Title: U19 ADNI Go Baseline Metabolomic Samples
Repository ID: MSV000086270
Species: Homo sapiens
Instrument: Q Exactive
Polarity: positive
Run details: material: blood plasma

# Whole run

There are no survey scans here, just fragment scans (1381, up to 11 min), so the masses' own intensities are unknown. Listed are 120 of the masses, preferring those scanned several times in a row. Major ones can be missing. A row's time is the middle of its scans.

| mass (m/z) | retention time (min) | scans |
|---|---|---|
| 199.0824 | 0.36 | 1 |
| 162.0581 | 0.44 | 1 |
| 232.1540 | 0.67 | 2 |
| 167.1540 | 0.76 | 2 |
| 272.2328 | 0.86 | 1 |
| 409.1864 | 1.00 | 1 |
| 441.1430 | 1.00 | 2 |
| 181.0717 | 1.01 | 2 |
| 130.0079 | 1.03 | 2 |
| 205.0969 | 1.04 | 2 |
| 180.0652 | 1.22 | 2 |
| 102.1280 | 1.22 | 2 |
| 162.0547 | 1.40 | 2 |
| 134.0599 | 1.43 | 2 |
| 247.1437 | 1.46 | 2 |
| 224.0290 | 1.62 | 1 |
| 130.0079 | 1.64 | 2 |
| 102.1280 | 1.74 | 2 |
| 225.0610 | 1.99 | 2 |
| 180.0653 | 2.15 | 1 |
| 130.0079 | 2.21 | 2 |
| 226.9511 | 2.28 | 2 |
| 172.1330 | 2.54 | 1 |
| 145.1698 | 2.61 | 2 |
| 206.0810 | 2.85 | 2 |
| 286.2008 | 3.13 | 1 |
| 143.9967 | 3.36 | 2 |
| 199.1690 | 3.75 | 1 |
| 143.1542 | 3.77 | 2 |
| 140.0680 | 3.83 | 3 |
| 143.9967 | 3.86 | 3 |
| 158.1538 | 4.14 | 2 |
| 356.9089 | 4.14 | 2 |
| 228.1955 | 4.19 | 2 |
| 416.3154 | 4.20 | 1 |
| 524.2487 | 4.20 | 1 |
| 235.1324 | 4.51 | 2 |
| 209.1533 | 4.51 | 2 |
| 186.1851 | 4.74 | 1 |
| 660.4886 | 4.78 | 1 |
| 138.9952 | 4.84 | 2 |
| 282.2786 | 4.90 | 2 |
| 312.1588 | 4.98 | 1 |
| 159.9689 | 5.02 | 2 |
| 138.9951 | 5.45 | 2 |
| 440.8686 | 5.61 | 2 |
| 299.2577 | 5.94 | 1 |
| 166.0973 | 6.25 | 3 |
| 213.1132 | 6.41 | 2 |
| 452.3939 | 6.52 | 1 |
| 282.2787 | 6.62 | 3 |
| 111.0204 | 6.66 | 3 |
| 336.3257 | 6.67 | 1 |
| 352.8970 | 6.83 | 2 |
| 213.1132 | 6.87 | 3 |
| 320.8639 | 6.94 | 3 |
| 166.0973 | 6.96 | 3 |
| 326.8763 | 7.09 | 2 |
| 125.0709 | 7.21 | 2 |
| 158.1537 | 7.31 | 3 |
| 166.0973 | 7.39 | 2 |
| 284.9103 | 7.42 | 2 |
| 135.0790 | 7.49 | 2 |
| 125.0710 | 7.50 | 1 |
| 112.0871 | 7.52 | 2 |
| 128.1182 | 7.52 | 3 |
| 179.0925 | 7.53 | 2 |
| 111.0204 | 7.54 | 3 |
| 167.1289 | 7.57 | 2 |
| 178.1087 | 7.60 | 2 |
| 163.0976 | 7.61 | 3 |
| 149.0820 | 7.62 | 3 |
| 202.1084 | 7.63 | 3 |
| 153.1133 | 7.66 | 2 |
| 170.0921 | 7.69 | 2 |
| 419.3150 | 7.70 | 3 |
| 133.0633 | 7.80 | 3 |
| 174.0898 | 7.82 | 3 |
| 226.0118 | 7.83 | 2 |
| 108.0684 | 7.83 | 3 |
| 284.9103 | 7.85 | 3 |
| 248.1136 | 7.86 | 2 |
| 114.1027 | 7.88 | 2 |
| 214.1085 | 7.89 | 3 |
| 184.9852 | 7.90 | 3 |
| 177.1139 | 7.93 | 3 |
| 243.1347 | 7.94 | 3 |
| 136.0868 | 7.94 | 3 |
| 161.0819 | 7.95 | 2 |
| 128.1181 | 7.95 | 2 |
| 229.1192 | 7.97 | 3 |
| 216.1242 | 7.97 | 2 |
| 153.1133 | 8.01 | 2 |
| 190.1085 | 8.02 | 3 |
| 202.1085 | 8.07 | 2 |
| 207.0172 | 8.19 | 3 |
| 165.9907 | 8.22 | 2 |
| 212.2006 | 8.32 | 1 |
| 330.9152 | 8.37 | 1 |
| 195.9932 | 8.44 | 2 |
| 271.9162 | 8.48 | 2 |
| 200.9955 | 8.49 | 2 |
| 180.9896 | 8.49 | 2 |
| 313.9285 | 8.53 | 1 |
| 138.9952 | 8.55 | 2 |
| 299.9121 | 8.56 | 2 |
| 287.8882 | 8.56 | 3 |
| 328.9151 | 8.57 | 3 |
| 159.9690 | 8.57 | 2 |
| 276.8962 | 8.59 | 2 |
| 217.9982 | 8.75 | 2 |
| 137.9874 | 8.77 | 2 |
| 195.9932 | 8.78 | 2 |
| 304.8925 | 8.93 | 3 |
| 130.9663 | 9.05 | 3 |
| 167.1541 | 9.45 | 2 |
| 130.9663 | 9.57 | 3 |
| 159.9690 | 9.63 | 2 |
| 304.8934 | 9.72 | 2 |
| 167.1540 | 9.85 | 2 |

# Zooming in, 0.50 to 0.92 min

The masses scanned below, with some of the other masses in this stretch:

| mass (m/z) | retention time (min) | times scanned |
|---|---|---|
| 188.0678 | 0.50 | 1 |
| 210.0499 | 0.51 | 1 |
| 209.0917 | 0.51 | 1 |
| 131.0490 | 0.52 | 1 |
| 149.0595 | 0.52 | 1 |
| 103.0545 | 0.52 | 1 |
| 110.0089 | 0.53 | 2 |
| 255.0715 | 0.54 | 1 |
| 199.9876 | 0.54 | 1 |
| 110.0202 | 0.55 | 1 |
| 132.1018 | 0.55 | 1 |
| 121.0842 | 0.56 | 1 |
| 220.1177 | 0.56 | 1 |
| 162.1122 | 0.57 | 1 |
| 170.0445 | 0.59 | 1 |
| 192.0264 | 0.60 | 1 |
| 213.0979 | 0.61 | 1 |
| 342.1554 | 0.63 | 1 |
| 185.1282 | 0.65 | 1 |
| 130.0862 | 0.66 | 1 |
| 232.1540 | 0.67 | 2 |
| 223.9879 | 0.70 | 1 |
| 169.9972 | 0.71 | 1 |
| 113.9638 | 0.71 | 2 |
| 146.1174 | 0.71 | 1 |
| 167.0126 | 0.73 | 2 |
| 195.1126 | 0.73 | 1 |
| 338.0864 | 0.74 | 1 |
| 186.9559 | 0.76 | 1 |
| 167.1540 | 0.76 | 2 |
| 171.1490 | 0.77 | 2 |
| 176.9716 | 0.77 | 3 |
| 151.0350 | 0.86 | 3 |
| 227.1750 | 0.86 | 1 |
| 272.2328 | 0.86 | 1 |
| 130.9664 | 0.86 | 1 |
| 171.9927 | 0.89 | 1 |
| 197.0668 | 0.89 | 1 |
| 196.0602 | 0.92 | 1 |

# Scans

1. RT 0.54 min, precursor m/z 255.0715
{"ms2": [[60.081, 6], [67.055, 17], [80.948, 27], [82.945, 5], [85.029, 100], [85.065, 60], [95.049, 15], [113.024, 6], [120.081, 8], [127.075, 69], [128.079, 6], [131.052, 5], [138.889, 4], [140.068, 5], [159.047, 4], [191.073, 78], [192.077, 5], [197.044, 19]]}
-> Candidate ion formulas, none certain: C9H19O4S2+ 0.75. If right, neutral C9H18O4S2, [M+H]+. If C9H19O4S2+: assigned product ions: 191.073 C8H15O3S+, 131.052 C6H11OS+, 127.075 C7H11O2+, 113.024 C5H5O3+, 95.049 C6H7O+, 85.065 C5H9O+, 85.029 C4H5O2+, 67.055 C5H7+.

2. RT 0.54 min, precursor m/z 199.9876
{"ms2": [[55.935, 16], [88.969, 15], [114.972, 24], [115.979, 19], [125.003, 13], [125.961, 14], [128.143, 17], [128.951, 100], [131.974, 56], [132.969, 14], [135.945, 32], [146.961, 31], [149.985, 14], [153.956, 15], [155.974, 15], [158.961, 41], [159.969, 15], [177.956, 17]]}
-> Likely inorganic or metal-containing ion.

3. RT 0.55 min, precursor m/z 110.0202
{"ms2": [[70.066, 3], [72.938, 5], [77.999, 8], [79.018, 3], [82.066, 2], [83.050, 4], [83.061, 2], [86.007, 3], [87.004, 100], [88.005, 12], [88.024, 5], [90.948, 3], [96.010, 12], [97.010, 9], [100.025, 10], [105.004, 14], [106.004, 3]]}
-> Likely inorganic or metal-containing ion.

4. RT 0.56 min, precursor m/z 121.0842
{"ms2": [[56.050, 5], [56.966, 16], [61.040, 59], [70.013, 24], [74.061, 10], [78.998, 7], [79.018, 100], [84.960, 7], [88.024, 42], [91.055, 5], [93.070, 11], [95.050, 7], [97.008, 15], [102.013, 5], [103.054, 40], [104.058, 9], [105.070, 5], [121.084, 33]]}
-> Not annotated.

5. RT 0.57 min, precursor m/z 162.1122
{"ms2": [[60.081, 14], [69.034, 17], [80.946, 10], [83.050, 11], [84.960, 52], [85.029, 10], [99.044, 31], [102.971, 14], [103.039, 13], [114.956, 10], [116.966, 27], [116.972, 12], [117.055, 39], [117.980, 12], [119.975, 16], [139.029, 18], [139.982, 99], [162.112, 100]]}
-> The ion is C7H16NO3+. Some main peaks are unassigned, so the spectrum may be mixed.

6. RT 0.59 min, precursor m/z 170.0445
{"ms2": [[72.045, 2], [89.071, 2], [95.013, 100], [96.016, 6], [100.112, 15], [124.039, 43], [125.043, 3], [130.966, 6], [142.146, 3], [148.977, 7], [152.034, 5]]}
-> Tentatively N-(2-furoyl)glycine, O=C(O)CNC(=O)c1ccco1 (C7H7NO4, [M+H]+).
Peak assignments: 95.013 = C5H3O2+ (loss of C2H5NO2) | 124.039 = C6H6NO2+ (loss of CH2O2) | 152.034 = C7H6NO3+ (loss of H2O)
Structure candidates for C7H7NO4 [M+H]+, most likely first: 0.64 N-(2-furoyl)glycine, O=C(O)CNC(=O)c1ccco1 | 0.36 something else

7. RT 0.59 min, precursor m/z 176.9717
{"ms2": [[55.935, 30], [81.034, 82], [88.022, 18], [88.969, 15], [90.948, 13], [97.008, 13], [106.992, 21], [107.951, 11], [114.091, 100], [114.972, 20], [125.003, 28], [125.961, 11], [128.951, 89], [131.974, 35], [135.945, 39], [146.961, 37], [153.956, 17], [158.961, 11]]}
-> Likely inorganic or metal-containing ion.

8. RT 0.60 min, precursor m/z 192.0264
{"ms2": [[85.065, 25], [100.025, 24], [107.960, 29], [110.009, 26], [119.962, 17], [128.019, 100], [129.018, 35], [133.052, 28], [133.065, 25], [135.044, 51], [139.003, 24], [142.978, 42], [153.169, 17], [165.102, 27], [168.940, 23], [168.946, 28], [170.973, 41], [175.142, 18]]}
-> Comes out with scan 6, and together they fit one molecule, C7H7NO4, as [M+H]+ there and [M+Na]+ here. That would make the ion C7H7NNaO4+.

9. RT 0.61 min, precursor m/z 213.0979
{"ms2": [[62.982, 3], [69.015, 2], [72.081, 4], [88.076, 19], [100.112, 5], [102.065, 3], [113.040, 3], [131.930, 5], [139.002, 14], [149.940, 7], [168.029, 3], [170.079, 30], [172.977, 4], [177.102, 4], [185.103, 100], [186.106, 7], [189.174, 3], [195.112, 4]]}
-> Tentatively CN(C=O)c1c(N)n(C)c(=O)n(C)c1=O (C8H12N4O3, [M+H]+).
Peak assignments: 88.076 = C4H10NO+ | 170.079 = C6H10N4O2+• | 185.103 = C7H13N4O2+ (loss of CO)
Structure candidates for C8H12N4O3 [M+H]+, most likely first: 0.64 CN(C=O)c1c(N)n(C)c(=O)n(C)c1=O | 0.36 something else

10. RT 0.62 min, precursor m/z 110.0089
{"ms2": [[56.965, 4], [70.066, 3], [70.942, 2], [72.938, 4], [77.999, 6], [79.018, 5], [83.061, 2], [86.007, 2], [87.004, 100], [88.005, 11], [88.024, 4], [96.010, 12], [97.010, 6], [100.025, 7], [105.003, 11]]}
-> Probably not a sample metabolite as such: magnesium adduct ion, MgC3H4NO2+.

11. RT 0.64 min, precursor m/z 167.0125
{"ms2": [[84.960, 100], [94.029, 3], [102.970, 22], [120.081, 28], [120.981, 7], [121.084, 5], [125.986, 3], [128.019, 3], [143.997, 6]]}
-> Probably not a sample metabolite as such: calcium adduct ion, CaC5H7N2O2+.

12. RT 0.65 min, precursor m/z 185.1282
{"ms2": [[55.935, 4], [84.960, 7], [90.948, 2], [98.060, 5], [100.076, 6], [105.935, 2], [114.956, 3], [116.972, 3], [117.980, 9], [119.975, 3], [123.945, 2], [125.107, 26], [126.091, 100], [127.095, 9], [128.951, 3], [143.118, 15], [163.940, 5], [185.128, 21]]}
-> Tentatively N-[3-(2-oxopyrrolidin-1-yl)propyl]acetamide, CC(=O)NCCCN1CCCC1=O (C9H16N2O2, [M+H]+).
Peak assignments: 98.060 = C5H8NO+ (loss of C4H9NO) | 100.076 = C5H10NO+ (loss of C4H7NO) | 125.107 = C7H13N2+ (loss of C2H4O2) | 126.091 = C7H12NO+ (loss of C2H5NO) | 143.118 = C7H15N2O+ (loss of C2H2O) | 185.128 = precursor
Structure candidates for C9H16N2O2 [M+H]+, most likely first: 0.51 N-[3-(2-oxopyrrolidin-1-yl)propyl]acetamide, CC(=O)NCCCN1CCCC1=O | 0.49 something else

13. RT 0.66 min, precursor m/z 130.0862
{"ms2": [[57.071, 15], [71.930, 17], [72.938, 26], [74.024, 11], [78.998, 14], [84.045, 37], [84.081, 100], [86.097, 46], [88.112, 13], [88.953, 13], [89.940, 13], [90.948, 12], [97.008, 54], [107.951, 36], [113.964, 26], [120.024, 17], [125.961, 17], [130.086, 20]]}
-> The ion is C6H12NO2+.

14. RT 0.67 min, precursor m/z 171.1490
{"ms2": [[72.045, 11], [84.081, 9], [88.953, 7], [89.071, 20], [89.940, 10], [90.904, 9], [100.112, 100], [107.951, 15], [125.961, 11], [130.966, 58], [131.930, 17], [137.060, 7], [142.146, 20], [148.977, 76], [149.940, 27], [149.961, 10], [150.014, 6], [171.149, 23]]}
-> C9H19N2O+; most likely C9H18N2O as [M+H]+. No structure assigned. Some main peaks are unassigned, so the spectrum may be mixed.

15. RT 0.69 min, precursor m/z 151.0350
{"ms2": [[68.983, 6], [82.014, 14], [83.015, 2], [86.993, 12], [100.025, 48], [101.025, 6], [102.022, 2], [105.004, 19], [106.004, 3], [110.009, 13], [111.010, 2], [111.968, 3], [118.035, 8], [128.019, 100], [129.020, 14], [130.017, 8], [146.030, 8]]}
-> Probably not a sample metabolite as such: magnesium adduct ion, MgC5H7N2O2+.

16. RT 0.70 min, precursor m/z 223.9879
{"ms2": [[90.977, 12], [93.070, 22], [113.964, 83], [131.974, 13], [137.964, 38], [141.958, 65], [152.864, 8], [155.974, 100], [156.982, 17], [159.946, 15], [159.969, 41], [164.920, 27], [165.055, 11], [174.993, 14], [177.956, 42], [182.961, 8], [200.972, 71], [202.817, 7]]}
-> Likely inorganic or metal-containing ion.

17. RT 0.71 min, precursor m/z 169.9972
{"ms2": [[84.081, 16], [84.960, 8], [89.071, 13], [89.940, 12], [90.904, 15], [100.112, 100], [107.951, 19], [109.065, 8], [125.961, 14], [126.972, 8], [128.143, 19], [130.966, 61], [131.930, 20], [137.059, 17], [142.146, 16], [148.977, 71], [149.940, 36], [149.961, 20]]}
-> Not annotated.

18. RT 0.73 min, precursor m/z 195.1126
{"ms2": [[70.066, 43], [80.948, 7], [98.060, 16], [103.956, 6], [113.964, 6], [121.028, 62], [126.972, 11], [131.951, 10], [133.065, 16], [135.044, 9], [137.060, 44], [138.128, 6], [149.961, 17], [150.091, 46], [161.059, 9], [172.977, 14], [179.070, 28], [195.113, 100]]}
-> C10H15N2O2+; most likely C10H14N2O2 as [M+H]+. No structure assigned.
Peak assignments: 70.066 = C4H8N+ | 98.060 = C5H8NO+ (loss of C5H7NO) | 121.028 = C7H5O2+ (loss of C3H10N2) | 133.065 = C9H9O+ (loss of CH6N2O) | 135.044 = C8H7O2+ (loss of C2H8N2) | 137.060 = C8H9O2+ (loss of C2H6N2) | 150.091 = C9H12NO+ (loss of CH3NO) | 195.113 = precursor
Structure candidates for C10H14N2O2 [M+H]+, most likely first: 0.48 O=C1C2CCCN2C(=O)C2CCCN12 | 0.05 C=CCC1NC(=O)C2CCCN2C1=O | 0.47 something else

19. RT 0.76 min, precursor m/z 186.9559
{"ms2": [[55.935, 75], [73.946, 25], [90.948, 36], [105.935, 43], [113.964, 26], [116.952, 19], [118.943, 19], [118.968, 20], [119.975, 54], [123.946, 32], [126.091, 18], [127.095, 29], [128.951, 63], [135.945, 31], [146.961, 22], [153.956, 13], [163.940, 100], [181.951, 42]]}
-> Likely inorganic or metal-containing ion.

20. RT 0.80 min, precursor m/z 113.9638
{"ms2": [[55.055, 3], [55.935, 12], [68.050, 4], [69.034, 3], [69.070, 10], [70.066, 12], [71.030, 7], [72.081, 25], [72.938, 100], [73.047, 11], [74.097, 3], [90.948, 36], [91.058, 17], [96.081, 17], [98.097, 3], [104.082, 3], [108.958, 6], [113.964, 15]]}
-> Probably not a sample metabolite as such: iron adduct ion, FeC2H4NO+.

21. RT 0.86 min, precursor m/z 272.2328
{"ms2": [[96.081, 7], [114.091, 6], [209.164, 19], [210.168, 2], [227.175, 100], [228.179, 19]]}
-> Precursor loses C2H7N to 227.175. Candidate ion formulas, none certain: C14H30N3O2+ 0.74. If right, neutral C14H29N3O2, [M+H]+. If C14H30N3O2+: assigned product ions: 227.175 C12H23N2O2+, 209.164 C12H21N2O+, 114.091 C6H12NO+, 96.081 C6H10N+.

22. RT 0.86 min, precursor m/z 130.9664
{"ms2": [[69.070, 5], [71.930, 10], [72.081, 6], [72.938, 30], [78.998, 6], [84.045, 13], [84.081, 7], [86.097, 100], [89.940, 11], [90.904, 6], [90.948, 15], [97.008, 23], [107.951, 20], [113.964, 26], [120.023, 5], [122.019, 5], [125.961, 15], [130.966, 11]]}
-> Probably not a sample metabolite as such: iron adduct ion, FeC2H5NO2+.

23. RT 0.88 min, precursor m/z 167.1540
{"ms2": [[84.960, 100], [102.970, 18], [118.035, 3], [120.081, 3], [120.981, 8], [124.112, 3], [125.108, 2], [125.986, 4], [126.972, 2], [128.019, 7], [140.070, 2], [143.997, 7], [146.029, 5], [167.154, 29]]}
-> Best ion formula, uncertain: C10H19N2+. This spectrum alone may not be enough to confirm it. Some main peaks are unassigned, so the spectrum may be mixed.

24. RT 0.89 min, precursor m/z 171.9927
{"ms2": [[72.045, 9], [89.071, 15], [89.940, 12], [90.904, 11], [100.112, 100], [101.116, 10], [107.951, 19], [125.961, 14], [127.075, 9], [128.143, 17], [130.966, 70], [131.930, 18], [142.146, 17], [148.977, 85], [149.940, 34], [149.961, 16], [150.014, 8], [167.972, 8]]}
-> Likely inorganic or metal-containing ion.

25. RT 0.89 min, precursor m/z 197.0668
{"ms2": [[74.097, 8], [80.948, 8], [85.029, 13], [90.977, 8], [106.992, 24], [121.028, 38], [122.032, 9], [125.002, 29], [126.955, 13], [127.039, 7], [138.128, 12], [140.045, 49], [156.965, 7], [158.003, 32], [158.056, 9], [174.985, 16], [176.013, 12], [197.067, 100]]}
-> C7H9N4O3+; most likely C7H8N4O3 as [M+H]+. No structure assigned.

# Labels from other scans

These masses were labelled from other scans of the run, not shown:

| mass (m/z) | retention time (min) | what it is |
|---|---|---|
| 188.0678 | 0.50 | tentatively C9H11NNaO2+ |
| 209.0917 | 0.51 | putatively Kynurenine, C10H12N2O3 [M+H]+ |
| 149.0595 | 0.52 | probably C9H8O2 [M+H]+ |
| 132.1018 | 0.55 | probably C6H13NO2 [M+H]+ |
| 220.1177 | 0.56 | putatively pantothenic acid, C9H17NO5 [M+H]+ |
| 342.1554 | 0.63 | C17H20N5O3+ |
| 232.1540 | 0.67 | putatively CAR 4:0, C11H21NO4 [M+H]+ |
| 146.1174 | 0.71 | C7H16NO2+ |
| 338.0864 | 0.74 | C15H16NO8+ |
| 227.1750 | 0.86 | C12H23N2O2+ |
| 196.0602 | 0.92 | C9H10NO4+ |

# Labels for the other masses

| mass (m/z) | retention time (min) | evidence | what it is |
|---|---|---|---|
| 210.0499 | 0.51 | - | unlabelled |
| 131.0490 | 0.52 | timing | probably [M+H-H2O]+ of the molecule that gives 149.0595 (C9H8O2) |
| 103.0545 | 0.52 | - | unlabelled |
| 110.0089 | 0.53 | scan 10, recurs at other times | probably a magnesium adduct ion (perhaps background, or a peak's tail) |
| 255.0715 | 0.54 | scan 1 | unlabelled |
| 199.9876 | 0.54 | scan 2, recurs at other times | probably an inorganic or metal-containing ion (perhaps background, or a peak's tail) |
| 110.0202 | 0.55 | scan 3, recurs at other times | probably an inorganic or metal-containing ion (perhaps background, or a peak's tail) |
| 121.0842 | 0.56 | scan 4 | unlabelled |
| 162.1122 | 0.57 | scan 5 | probably C7H16NO3+ (the spectrum may be mixed) |
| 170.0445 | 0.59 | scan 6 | tentatively N-(2-furoyl)glycine, C7H7NO4 [M+H]+ |
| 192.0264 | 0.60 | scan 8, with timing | probably [M+Na]+ of the molecule that gives 170.0445 (tentatively N-(2-furoyl)glycine) |
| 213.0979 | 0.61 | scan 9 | tentatively CN(C=O)c1c(N)n(C)c(=O)n(C)c1=O, C8H12N4O3 [M+H]+ |
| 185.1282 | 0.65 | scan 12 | tentatively N-[3-(2-oxopyrrolidin-1-yl)propyl]acetamide, C9H16N2O2 [M+H]+ |
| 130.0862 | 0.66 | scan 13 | probably C6H12NO2+ |
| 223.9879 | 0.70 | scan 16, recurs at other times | probably an inorganic or metal-containing ion (perhaps background, or a peak's tail) |
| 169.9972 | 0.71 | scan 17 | unlabelled |
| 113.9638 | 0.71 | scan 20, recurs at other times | probably an iron adduct ion (perhaps background, or a peak's tail) |
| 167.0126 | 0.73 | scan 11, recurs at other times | probably a calcium adduct ion (perhaps background, or a peak's tail) |
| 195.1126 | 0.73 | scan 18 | probably C10H14N2O2 [M+H]+ |
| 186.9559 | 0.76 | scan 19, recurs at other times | probably an inorganic or metal-containing ion (perhaps background, or a peak's tail) |
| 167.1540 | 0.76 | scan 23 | tentatively C10H19N2+ (the spectrum may be mixed) |
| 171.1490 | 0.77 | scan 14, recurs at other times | probably C9H18N2O [M+H]+ (the spectrum may be mixed) (perhaps background, or a peak's tail) |
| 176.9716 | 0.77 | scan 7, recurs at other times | probably an inorganic or metal-containing ion (perhaps background, or a peak's tail) |
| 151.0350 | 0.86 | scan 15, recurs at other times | probably a magnesium adduct ion (perhaps background, or a peak's tail) |
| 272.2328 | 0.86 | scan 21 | unlabelled |
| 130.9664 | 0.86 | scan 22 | probably an iron adduct ion |
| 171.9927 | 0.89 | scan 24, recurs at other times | probably an inorganic or metal-containing ion (perhaps background, or a peak's tail) |
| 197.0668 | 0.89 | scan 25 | probably C7H8N4O3 [M+H]+ |

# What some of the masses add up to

- At 0.52 min, 2 masses probably come from one molecule, C9H8O2: 149.0595 [M+H]+ and 131.0490 [M+H-H2O]+.
- At 0.59 min, 2 masses probably come from one molecule, tentatively N-(2-furoyl)glycine (C7H7NO4): 170.0445 [M+H]+ and 192.0264 [M+Na]+.